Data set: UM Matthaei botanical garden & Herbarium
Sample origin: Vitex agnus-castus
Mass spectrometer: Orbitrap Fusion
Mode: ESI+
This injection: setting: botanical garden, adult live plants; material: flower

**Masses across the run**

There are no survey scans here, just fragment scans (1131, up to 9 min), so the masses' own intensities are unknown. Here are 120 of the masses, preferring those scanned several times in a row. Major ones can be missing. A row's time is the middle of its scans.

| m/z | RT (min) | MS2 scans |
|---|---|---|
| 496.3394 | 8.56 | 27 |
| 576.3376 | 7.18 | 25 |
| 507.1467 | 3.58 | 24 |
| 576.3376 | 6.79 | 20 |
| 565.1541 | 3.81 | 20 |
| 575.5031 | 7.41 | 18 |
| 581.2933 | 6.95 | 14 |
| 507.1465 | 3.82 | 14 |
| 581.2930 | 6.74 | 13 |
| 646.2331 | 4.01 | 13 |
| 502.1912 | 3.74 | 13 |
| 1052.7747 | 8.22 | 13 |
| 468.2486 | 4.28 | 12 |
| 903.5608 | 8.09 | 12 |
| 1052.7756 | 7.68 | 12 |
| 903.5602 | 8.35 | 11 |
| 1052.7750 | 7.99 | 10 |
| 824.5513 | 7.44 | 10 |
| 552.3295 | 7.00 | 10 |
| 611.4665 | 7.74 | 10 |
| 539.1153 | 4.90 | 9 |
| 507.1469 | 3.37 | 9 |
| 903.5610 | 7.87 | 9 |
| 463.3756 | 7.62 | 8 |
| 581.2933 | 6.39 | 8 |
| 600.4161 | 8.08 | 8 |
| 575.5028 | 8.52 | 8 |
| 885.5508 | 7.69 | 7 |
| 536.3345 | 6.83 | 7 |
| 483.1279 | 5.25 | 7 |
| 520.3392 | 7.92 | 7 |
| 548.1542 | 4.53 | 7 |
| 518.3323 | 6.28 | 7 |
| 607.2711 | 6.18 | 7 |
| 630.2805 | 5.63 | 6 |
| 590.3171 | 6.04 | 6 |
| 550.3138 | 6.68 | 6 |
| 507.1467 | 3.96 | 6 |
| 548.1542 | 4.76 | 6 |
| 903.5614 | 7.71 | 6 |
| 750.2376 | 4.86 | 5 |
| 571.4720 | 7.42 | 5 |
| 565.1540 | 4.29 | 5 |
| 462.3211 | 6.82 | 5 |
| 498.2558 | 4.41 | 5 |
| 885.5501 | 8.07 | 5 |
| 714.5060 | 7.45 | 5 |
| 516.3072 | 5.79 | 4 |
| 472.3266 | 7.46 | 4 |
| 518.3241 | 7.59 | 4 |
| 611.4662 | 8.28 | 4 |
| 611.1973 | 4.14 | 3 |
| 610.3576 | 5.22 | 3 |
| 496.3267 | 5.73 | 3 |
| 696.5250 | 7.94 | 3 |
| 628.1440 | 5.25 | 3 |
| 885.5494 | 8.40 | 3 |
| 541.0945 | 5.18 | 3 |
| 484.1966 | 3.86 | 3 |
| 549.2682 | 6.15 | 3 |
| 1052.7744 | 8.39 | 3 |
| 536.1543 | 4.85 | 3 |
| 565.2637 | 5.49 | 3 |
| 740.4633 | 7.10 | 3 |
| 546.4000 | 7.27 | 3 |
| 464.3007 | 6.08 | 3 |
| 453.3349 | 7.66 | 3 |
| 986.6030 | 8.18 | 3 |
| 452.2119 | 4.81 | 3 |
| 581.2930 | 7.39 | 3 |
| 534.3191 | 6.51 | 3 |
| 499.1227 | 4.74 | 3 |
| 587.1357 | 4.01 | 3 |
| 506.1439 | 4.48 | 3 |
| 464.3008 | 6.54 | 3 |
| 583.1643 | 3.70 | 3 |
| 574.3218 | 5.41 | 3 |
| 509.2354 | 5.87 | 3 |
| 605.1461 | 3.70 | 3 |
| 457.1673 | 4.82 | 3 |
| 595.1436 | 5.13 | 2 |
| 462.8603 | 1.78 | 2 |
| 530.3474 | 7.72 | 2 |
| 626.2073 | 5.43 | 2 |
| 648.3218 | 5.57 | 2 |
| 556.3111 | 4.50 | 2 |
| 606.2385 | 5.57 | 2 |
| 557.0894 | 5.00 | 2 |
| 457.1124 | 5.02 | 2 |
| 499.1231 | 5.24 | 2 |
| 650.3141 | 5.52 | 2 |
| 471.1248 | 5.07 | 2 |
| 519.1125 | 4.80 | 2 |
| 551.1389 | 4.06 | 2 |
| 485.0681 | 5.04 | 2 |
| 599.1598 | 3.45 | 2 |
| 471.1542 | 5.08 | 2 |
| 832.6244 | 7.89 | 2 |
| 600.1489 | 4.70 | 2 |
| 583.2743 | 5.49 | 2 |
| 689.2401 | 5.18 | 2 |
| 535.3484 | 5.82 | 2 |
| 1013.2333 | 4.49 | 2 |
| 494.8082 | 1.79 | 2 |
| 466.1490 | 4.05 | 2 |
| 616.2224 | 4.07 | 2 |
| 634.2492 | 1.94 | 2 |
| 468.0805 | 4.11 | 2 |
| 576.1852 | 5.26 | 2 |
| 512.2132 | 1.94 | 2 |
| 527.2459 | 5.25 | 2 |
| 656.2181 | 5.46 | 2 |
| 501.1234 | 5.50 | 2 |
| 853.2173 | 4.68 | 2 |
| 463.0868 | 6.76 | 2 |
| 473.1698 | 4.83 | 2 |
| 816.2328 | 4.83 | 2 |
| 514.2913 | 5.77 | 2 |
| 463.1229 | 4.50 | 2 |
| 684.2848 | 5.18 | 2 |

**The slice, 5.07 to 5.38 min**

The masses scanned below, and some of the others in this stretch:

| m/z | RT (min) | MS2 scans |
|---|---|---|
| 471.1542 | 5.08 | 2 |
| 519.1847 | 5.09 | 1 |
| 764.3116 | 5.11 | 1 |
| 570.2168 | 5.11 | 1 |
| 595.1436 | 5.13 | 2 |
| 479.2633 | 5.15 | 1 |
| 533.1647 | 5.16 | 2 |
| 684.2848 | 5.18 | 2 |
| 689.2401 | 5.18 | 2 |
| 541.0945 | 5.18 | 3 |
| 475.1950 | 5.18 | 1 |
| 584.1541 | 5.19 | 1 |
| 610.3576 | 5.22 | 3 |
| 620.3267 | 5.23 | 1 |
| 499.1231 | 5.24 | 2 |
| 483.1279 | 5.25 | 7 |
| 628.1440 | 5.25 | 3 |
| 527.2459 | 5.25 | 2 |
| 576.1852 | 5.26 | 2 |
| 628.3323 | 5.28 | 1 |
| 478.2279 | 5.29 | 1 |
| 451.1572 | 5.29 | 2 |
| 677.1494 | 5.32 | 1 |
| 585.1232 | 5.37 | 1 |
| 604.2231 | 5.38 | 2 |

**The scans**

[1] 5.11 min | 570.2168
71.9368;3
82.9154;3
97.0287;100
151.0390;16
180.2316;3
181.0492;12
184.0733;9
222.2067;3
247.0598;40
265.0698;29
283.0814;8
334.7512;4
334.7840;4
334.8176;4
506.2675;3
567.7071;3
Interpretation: [M+NH4]+ of C26H32O13; a weak lead is COc1cc(C(=O)OCC2(O)COC(OC3C(OCc4ccccc4)OC(CO)C(O)C3O)C2O)ccc1O or something close to it. (p = 0.56).
Annotated peaks:
- 283.0814 C13H15O7+
- 265.0698 C13H13O6+
- 247.0598 C13H11O5+
- 181.0492 C9H9O4+
- 151.0390 C8H7O3+
- 97.0287 C5H5O2+

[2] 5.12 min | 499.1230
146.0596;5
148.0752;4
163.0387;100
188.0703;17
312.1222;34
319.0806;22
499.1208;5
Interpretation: [M+H-H2O]+ of C25H24O12; a weak lead is Isochlorogenic acid A, O=C(C=Cc1ccc(O)c(O)c1)OC1CC(O)(C(=O)O)CC(OC(=O)C=Cc2ccc(O)c(O)c2)C1O or something close to it. (p = 0.63).
Ranked candidates:
- Isochlorogenic acid A, O=C(C=Cc1ccc(O)c(O)c1)OC1CC(O)(C(=O)O)CC(OC(=O)C=Cc2ccc(O)c(O)c2)C1O as [M+H-H2O]+ 40%
- Cynarin, O=C(C=Cc1ccc(O)c(O)c1)OC1CC(OC(=O)C=Cc2ccc(O)c(O)c2)(C(=O)O)CC(O)C1O as [M+H-H2O]+ 11%
- 3,4-Dicaffeoyl-1,5-quinolactone, O=C(C=Cc1ccc(O)c(O)c1)OC1CC2(O)CC(OC2=O)C1OC(=O)C=Cc1ccc(O)c(O)c1 as [M+H]+ 11%
- 3,4-di-O-caffeoylquinic acid, O=C(C=Cc1ccc(O)c(O)c1)OC1CC(O)(C(=O)O)CC(O)C1OC(=O)C=Cc1ccc(O)c(O)c1 as [M+H-H2O]+ 10%
- O=C(C=Cc1ccc(O)c(O)c1)OC1C=C(C(=O)O)CC(OC(=O)C=Cc2ccc(O)c(O)c2)C1O as [M+H]+ 8%
- other 20%
Annotated peaks:
- 499.1208 precursor
- 319.0806 C16H15O7+
- 163.0387 C9H7O3+

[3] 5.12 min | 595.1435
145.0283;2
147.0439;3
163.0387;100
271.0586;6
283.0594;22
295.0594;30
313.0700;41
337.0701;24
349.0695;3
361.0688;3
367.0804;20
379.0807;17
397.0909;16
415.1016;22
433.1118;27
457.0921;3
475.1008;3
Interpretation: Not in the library, but it fragments like Vitexin 2''-O-p-coumarate (O=C(C=Cc1ccc(O)cc1)OC1C(c2c(O)cc(O)c3c(=O)cc(-c4ccc(O)cc4)oc23)OC(CO)C(O)C1O) offset by +15.9949 = +O. That gives C30H26O13 ([M+H]+). Reads as an extra oxygen (hydroxylated or oxidized form). The link is tentative.
Annotated peaks:
- 475.1008 C26H19O9+
- 433.1118 C21H21O10+
- 415.1016 C21H19O9+
- 397.0909 C21H17O8+
- 379.0807 C21H15O7+
- 367.0804 C20H15O7+
- 349.0695 C20H13O6+
- 337.0701 C19H13O6+
- 313.0700 C17H13O6+
- 295.0594 C17H11O5+
- 283.0594 C16H11O5+
- 163.0387 C9H7O3+
- 147.0439 C9H7O2+

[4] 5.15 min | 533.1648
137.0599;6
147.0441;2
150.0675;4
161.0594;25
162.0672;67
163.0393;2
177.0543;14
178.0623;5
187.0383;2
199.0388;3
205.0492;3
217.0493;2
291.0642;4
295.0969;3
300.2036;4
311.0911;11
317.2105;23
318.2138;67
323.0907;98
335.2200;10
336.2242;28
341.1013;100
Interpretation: C26H29O12+; most likely C26H28O12 as [M+H]+. No structure assigned. (p = 0.88).
Annotated peaks:
- 341.1013 C19H17O6+
- 323.0907 C19H15O5+
- 311.0911 C18H15O5+
- 291.0642 C18H11O4+
- 177.0543 C10H9O3+
- 162.0672 C10H10O2+•
- 161.0594 C10H9O2+
- 137.0599 C8H9O2+

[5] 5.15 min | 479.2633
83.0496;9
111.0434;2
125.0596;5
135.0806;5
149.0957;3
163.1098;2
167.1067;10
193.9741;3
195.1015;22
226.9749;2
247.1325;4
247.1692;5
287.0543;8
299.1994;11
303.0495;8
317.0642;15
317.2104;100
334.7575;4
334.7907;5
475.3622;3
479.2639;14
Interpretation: Best ion formula, uncertain: C26H39O8+. Another ion of the same compound would help confirm this. (p = 0.87).
Annotated peaks:
- 479.2639 precursor
- 317.2104 C20H29O3+
- 299.1994 C20H27O2+
- 247.1692 C16H23O2+
- 247.1325 C15H19O3+
- 195.1015 C11H15O3+
- 167.1067 C10H15O2+
- 135.0806 C9H11O+
- 125.0596 C7H9O2+
- 83.0496 C5H7O+

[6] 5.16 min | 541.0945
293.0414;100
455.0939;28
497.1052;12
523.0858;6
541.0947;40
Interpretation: Likely O=C(O)CC(=O)OCC1OC(Oc2cc(O)c3c(=O)cc(-c4ccc(O)cc4)oc3c2)C(O)C(O)C1O or a close isomer (C24H22O13, [M+Na]+). (p = 0.83).
Ranked candidates for C24H22O13 [M+Na]+:
- O=C(O)CC(=O)OCC1OC(Oc2cc(O)c3c(=O)cc(-c4ccc(O)cc4)oc3c2)C(O)C(O)C1O 16%
- Malonylgenistin, O=C(O)CC(=O)OCC1OC(Oc2cc(O)c3c(=O)c(-c4ccc(O)cc4)coc3c2)C(O)C(O)C1O 6%
- other 78%
Annotated peaks:
- 541.0947 precursor
- 523.0858 C24H20NaO12+
- 497.1052 C23H22NaO11+
- 455.0939 C21H20NaO10+
- 293.0414 C15H10NaO5+

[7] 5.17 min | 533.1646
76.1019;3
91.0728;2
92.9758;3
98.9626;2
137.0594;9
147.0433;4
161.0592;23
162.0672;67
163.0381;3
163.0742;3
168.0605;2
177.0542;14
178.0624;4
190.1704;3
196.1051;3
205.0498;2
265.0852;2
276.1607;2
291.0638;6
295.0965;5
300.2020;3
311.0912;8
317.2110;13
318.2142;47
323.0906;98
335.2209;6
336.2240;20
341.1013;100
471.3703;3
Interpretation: C26H29O12+; most likely C26H28O12 as [M+H]+. No structure assigned. (p = 0.89).
Annotated peaks:
- 341.1013 C19H17O6+
- 323.0906 C19H15O5+
- 311.0912 C18H15O5+
- 295.0965 C18H15O4+
- 291.0638 C18H11O4+
- 177.0542 C10H9O3+
- 162.0672 C10H10O2+•
- 161.0592 C10H9O2+
- 147.0433 C9H7O2+
- 137.0594 C8H9O2+

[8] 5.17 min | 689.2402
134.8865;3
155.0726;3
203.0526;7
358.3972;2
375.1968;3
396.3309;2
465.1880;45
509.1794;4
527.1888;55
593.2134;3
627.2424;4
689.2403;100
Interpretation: C32H42NaO15+; most likely C32H42O15 as [M+Na]+. No structure assigned. (p = 0.99).
Annotated peaks:
- 689.2403 precursor
- 627.2424 C31H40NaO12+
- 527.1888 C26H32NaO10+
- 509.1794 C26H30NaO9+
- 465.1880 C25H30NaO7+
- 375.1968 C25H27O3+
- 203.0526 C6H12NaO6+

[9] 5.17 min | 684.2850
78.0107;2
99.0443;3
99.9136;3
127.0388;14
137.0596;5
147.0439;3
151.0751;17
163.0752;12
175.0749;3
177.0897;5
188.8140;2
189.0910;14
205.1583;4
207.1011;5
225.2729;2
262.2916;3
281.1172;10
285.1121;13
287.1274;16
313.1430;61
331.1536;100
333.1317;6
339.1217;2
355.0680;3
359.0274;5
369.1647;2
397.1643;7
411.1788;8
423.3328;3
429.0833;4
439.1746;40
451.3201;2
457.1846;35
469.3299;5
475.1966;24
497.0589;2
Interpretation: Appears at about the same time as scan 8, and together they fit one molecule, C32H42O15, as [M+Na]+ there and [M+NH4]+ here. So this ion is probably C32H46NO15+.
Annotated peaks:
- 475.1966 C25H31O9+
- 457.1846 C25H29O8+
- 411.1788 C24H27O6+
- 397.1643 C23H25O6+
- 331.1536 C19H23O5+
- 313.1430 C19H21O4+
- 287.1274 C17H19O4+
- 285.1121 C17H17O4+
- 281.1172 C18H17O3+
- 207.1011 C12H15O3+
- 189.0910 C12H13O2+
- 163.0752 C10H11O2+
- 151.0751 C9H11O2+
- 137.0596 C8H9O2+
- 127.0388 C6H7O3+

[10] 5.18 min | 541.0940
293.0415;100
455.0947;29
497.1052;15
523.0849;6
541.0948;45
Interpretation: Likely O=C(O)CC(=O)OCC1OC(Oc2cc(O)c3c(=O)cc(-c4ccc(O)cc4)oc3c2)C(O)C(O)C1O or a close isomer (C24H22O13, [M+Na]+). (p = 0.83).
Ranked candidates for C24H22O13 [M+Na]+:
- O=C(O)CC(=O)OCC1OC(Oc2cc(O)c3c(=O)cc(-c4ccc(O)cc4)oc3c2)C(O)C(O)C1O 16%
- Malonylgenistin, O=C(O)CC(=O)OCC1OC(Oc2cc(O)c3c(=O)c(-c4ccc(O)cc4)coc3c2)C(O)C(O)C1O 6%
- other 78%
Annotated peaks:
- 541.0948 precursor
- 523.0849 C24H20NaO12+
- 497.1052 C23H22NaO11+
- 455.0947 C21H20NaO10+
- 293.0415 C15H10NaO5+

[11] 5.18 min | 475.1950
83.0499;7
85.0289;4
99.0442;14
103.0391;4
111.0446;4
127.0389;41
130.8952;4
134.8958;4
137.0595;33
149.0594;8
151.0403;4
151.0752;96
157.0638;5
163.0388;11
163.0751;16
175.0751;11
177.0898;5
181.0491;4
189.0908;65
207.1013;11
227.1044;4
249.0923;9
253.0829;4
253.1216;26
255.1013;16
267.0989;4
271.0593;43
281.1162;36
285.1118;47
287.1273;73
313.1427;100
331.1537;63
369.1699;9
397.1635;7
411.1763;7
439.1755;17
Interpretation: C25H31O9+; most likely C25H30O9 as [M+H]+. No structure assigned. (p = 0.80).
Annotated peaks:
- 439.1755 C25H27O7+
- 397.1635 C23H25O6+
- 369.1699 C22H25O5+
- 331.1537 C19H23O5+
- 313.1427 C19H21O4+
- 287.1273 C17H19O4+
- 285.1118 C17H17O4+
- 281.1162 C18H17O3+
- 271.0593 C15H11O5+
- 255.1013 C16H15O3+
- 253.1216 C17H17O2+
- 249.0923 C17H13O2+
- 207.1013 C12H15O3+
- 189.0908 C12H13O2+
- 175.0751 C11H11O2+
- 163.0751 C10H11O2+
- 163.0388 C9H7O3+
- 151.0752 C9H11O2+
- 149.0594 C9H9O2+
- 137.0595 C8H9O2+
- 127.0389 C6H7O3+
- 111.0446 C6H7O2+
- 99.0442 C5H7O2+
- 85.0289 C4H5O2+
- 83.0499 C5H7O+

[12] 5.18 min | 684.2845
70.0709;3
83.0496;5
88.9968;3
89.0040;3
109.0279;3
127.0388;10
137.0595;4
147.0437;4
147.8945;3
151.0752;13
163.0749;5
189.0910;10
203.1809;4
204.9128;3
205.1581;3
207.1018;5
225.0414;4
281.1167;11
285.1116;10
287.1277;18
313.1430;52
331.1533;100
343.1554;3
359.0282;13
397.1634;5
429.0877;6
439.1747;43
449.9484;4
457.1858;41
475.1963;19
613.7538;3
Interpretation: Elutes with scan 8, and together they fit one molecule, C32H42O15, as [M+Na]+ there and [M+NH4]+ here. So this ion is probably C32H46NO15+.
Annotated peaks:
- 475.1963 C25H31O9+
- 457.1858 C25H29O8+
- 429.0877 C14H21O15+
- 397.1634 C23H25O6+
- 359.0282 C16H9NO9+•
- 331.1533 C19H23O5+
- 313.1430 C19H21O4+
- 287.1277 C17H19O4+
- 285.1116 C17H17O4+
- 281.1167 C18H17O3+
- 207.1018 C12H15O3+
- 189.0910 C12H13O2+
- 163.0749 C10H11O2+
- 151.0752 C9H11O2+
- 127.0388 C6H7O3+
- 83.0496 C5H7O+

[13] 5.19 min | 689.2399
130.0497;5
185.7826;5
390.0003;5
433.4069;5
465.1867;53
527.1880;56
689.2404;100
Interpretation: Best ion formula, uncertain: C32H42NaO15+. (p = 0.51).
Annotated peaks:
- 689.2404 precursor
- 527.1880 C26H32NaO10+
- 465.1867 C25H30NaO7+

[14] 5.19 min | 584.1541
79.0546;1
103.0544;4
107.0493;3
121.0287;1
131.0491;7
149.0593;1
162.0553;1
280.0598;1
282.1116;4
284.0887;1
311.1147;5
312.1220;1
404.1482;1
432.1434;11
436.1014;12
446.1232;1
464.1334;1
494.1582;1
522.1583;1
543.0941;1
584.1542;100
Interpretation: By mass alone: 107.0493 C7H7O+, 103.0544 C8H7+. Ranked ion formulas (unconfirmed): C32H26NO10+ 0.31.

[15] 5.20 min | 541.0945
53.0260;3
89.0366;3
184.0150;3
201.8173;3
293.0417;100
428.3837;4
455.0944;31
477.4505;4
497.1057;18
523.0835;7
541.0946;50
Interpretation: Likely O=C(O)CC(=O)OCC1OC(Oc2cc(O)c3c(=O)cc(-c4ccc(O)cc4)oc3c2)C(O)C(O)C1O or a close isomer (C24H22O13, [M+Na]+). (p = 0.83).
Ranked candidates for C24H22O13 [M+Na]+:
- O=C(O)CC(=O)OCC1OC(Oc2cc(O)c3c(=O)cc(-c4ccc(O)cc4)oc3c2)C(O)C(O)C1O 16%
- Malonylgenistin, O=C(O)CC(=O)OCC1OC(Oc2cc(O)c3c(=O)c(-c4ccc(O)cc4)coc3c2)C(O)C(O)C1O 6%
- other 78%
Annotated peaks:
- 541.0946 precursor
- 523.0835 C24H20NaO12+
- 497.1057 C23H22NaO11+
- 455.0944 C21H20NaO10+
- 293.0417 C15H10NaO5+

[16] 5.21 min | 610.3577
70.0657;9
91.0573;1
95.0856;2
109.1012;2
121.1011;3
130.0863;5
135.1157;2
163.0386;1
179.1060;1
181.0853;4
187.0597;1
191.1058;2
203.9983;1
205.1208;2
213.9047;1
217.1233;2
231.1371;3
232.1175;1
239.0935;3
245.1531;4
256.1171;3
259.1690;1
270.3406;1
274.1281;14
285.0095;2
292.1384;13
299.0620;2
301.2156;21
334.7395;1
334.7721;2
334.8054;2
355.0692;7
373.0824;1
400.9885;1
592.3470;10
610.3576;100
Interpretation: Mass differences fit H2O to 592.3470. By mass alone: 130.0863 C6H12NO2+, 121.1011 C9H13+, 109.1012 C8H13+, 95.0856 C7H11+, 70.0657 C4H8N+. Often a marker: 70.0657 (proline immonium); isomers are possible.

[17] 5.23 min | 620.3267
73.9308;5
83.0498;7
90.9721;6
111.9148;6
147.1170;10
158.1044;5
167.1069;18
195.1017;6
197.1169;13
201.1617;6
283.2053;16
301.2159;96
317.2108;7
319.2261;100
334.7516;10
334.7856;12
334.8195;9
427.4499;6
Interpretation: Best ion formula, uncertain: C29H50NO13+. (p = 0.79).
Annotated peaks:
- 319.2261 C20H31O3+
- 317.2108 C20H29O3+
- 301.2159 C20H29O2+
- 283.2053 C20H27O+
- 197.1169 C11H17O3+
- 195.1017 C11H15O3+
- 167.1069 C10H15O2+
- 147.1170 C11H15+
- 83.0498 C5H7O+

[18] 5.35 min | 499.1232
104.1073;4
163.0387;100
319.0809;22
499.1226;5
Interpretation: [M+H-H2O]+ of C25H24O12; best candidate, uncertain: Isochlorogenic acid A, O=C(C=Cc1ccc(O)c(O)c1)OC1CC(O)(C(=O)O)CC(OC(=O)C=Cc2ccc(O)c(O)c2)C1O. (p = 0.51).
Ranked candidates:
- Isochlorogenic acid A, O=C(C=Cc1ccc(O)c(O)c1)OC1CC(O)(C(=O)O)CC(OC(=O)C=Cc2ccc(O)c(O)c2)C1O as [M+H-H2O]+ 51%
- 3,4-di-O-caffeoylquinic acid, O=C(C=Cc1ccc(O)c(O)c1)OC1CC(O)(C(=O)O)CC(O)C1OC(=O)C=Cc1ccc(O)c(O)c1 as [M+H-H2O]+ 6%
- Cynarin, O=C(C=Cc1ccc(O)c(O)c1)OC1CC(OC(=O)C=Cc2ccc(O)c(O)c2)(C(=O)O)CC(O)C1O as [M+H-H2O]+ 6%
- 3,4-Dicaffeoyl-1,5-quinolactone, O=C(C=Cc1ccc(O)c(O)c1)OC1CC2(O)CC(OC2=O)C1OC(=O)C=Cc1ccc(O)c(O)c1 as [M+H]+ 5%
- other 32%
Annotated peaks:
- 499.1226 precursor
- 319.0809 C16H15O7+
- 163.0387 C9H7O3+

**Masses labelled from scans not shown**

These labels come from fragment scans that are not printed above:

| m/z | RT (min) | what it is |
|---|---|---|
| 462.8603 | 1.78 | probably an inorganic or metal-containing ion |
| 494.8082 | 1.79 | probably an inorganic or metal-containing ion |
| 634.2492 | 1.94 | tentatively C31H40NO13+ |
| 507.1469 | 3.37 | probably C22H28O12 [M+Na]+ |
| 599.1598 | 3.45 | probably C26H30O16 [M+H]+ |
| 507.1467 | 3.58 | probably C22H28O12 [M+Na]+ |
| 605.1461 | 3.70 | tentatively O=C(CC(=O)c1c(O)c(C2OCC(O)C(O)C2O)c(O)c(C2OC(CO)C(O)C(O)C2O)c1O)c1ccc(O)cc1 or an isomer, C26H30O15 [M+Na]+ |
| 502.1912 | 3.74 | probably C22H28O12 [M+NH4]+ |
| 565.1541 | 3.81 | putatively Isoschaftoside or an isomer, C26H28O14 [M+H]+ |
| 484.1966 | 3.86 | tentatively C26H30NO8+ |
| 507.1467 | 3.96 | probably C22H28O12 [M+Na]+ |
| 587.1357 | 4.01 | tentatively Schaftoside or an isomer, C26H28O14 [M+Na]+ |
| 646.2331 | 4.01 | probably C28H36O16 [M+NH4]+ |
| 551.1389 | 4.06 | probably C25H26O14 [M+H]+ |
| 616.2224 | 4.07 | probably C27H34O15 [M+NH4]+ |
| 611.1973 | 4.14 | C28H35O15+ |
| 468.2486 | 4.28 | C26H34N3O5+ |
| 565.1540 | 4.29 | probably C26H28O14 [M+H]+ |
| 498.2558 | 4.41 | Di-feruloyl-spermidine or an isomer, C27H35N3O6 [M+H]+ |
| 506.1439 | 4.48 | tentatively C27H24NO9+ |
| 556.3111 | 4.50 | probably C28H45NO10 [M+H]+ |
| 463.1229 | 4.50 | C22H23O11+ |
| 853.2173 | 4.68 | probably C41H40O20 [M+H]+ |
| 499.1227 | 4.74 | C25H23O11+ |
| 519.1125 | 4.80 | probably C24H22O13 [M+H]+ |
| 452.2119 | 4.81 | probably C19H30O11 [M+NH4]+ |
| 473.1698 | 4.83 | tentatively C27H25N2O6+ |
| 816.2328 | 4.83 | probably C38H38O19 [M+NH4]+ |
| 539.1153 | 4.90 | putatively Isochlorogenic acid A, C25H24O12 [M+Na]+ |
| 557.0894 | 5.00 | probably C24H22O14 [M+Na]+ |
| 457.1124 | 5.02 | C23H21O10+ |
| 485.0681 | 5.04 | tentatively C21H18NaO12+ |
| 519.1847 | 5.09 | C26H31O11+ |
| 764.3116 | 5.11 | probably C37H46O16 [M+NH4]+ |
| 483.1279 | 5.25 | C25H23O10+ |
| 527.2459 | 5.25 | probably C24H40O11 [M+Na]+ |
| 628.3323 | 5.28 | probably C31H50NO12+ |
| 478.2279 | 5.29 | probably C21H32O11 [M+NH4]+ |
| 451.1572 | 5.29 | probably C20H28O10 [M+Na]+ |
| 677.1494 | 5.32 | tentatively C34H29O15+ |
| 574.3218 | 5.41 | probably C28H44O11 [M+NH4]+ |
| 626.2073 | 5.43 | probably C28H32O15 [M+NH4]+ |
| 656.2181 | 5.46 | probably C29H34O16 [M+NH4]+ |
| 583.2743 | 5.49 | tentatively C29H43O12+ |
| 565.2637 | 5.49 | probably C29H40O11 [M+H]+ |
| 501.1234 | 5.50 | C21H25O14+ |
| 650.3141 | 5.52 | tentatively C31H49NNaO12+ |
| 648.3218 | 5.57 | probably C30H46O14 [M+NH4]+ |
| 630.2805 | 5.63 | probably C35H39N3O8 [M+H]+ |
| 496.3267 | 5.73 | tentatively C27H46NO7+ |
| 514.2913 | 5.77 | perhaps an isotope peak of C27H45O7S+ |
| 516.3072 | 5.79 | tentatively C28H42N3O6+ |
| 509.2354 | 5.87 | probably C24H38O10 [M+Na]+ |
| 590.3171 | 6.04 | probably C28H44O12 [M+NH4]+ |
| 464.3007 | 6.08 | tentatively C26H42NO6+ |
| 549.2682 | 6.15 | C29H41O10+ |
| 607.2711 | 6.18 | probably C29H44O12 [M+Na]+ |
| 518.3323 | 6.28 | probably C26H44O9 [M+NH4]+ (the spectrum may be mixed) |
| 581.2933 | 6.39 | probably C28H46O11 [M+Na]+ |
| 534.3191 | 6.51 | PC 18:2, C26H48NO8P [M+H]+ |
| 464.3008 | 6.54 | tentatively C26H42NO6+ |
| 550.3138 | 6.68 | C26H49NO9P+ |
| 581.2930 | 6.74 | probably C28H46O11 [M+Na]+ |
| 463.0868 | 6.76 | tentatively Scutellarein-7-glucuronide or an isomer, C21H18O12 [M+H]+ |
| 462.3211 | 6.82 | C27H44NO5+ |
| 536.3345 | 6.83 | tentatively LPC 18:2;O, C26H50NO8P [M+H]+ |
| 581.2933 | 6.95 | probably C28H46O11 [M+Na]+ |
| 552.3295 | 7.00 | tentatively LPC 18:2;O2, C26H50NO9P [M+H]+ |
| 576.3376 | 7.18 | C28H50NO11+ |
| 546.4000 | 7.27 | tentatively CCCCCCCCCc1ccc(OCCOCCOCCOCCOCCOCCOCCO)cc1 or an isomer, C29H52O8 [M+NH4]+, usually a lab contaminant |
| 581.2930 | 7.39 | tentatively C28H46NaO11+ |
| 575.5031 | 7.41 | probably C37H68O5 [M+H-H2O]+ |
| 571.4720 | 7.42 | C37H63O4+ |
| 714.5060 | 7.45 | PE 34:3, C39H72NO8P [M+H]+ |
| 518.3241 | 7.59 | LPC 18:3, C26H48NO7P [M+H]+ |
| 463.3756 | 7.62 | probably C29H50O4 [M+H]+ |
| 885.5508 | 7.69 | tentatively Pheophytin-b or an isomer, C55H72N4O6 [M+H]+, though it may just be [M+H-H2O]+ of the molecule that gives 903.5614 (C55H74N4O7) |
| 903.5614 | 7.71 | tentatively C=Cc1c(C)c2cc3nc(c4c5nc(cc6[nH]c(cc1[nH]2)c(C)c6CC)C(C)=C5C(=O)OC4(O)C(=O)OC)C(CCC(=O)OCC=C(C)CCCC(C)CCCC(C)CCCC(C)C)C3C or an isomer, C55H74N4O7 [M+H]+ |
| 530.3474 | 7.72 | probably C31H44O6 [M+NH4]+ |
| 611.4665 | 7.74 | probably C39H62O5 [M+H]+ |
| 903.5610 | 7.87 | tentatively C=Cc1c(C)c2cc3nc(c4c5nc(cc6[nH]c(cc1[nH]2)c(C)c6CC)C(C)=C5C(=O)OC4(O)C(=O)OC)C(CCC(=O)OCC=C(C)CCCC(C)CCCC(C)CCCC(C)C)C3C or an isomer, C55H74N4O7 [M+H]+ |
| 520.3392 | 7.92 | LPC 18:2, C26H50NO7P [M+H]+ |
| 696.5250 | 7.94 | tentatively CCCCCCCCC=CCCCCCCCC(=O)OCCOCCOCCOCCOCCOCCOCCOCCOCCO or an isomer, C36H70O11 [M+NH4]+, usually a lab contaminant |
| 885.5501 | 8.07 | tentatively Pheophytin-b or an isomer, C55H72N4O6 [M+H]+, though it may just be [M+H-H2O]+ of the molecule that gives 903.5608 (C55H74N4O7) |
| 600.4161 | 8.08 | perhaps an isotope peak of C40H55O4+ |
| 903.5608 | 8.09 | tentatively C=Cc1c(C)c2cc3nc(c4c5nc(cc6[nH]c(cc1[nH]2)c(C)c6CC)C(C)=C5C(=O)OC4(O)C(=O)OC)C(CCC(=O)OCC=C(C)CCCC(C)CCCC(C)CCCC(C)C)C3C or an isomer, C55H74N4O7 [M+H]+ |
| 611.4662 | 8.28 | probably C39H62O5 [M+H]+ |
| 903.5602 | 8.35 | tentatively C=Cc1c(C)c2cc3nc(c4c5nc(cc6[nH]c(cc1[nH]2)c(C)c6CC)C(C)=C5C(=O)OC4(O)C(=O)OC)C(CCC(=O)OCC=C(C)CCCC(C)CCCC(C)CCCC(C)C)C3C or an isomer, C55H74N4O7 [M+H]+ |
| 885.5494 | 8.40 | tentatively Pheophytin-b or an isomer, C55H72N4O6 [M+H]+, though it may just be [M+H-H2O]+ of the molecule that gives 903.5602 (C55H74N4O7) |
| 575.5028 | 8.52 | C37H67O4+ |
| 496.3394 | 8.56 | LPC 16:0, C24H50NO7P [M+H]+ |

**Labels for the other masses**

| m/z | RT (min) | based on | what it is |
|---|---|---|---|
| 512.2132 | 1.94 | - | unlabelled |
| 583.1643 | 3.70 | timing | probably [M+H]+ of the molecule that gives 605.1461 (C26H30O15) |
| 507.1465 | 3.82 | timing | probably [M+Na]+ of the molecule that gives 502.1912 (C22H28O12) |
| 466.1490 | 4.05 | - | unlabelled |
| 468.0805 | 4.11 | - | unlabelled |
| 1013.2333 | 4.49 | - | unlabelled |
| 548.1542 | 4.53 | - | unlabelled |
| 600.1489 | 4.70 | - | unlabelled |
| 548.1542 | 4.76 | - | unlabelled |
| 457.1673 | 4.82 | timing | probably [M+Na]+ of the molecule that gives 452.2119 (C19H30O11) |
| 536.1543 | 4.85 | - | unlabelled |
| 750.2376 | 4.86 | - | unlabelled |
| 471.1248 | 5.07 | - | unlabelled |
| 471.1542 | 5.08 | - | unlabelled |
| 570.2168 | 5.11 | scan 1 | tentatively COc1cc(C(=O)OCC2(O)COC(OC3C(OCc4ccccc4)OC(CO)C(O)C3O)C2O)ccc1O or an isomer, C26H32O13 [M+NH4]+ |
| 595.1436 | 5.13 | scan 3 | probably C30H26O13 [M+H]+ |
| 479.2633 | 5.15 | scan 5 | tentatively C26H39O8+ |
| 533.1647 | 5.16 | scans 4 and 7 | probably C26H28O12 [M+H]+ |
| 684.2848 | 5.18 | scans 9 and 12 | probably C32H42O15 [M+NH4]+ |
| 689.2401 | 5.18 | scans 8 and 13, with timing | probably [M+Na]+ of the molecule that gives 684.2848 (C32H42O15) |
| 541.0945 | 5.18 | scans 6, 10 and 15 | likely O=C(O)CC(=O)OCC1OC(Oc2cc(O)c3c(=O)cc(-c4ccc(O)cc4)oc3c2)C(O)C(O)C1O or an isomer, C24H22O13 [M+Na]+ |
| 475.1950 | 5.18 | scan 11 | probably C25H30O9 [M+H]+ |
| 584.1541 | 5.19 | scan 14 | unlabelled |
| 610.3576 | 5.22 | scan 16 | unlabelled |
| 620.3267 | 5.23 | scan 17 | tentatively C29H50NO13+ |
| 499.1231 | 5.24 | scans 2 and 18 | tentatively Isochlorogenic acid A or an isomer, C25H24O12 [M+H-H2O]+ |
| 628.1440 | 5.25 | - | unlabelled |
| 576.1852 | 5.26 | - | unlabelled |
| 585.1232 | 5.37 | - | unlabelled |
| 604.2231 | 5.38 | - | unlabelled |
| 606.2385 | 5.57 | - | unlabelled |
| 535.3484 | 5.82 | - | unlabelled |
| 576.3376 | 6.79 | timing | probably [M+NH4]+ of the molecule that gives 581.2930 (C28H46O11) |
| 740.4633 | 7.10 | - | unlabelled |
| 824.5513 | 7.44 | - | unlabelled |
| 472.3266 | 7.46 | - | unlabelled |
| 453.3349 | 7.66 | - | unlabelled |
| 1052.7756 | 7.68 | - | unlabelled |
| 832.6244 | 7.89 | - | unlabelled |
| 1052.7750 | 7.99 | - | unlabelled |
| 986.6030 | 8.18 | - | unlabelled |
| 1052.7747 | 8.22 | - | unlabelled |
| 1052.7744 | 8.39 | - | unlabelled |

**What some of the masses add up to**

- At 3.70 min, 2 masses probably come from one molecule, tentatively O=C(CC(=O)c1c(O)c(C2OCC(O)C(O)C2O)c(O)c(C2OC(CO)C(O)C(O)C2O)c1O)c1ccc(O)cc1 or an isomer (C26H30O15): 605.1461 [M+Na]+ and 583.1643 [M+H]+.
- At 3.74 min, 2 masses probably come from one molecule, C22H28O12: 502.1912 [M+NH4]+ and 507.1465 [M+Na]+.
- At 4.81 min, 2 masses probably come from one molecule, C19H30O11: 452.2119 [M+NH4]+ and 457.1673 [M+Na]+.
- At 5.18 min, 2 masses probably come from one molecule, C32H42O15: 684.2848 [M+NH4]+ and 689.2401 [M+Na]+.
- At 6.74 min, 2 masses probably come from one molecule, C28H46O11: 581.2930 [M+Na]+ and 576.3376 [M+NH4]+.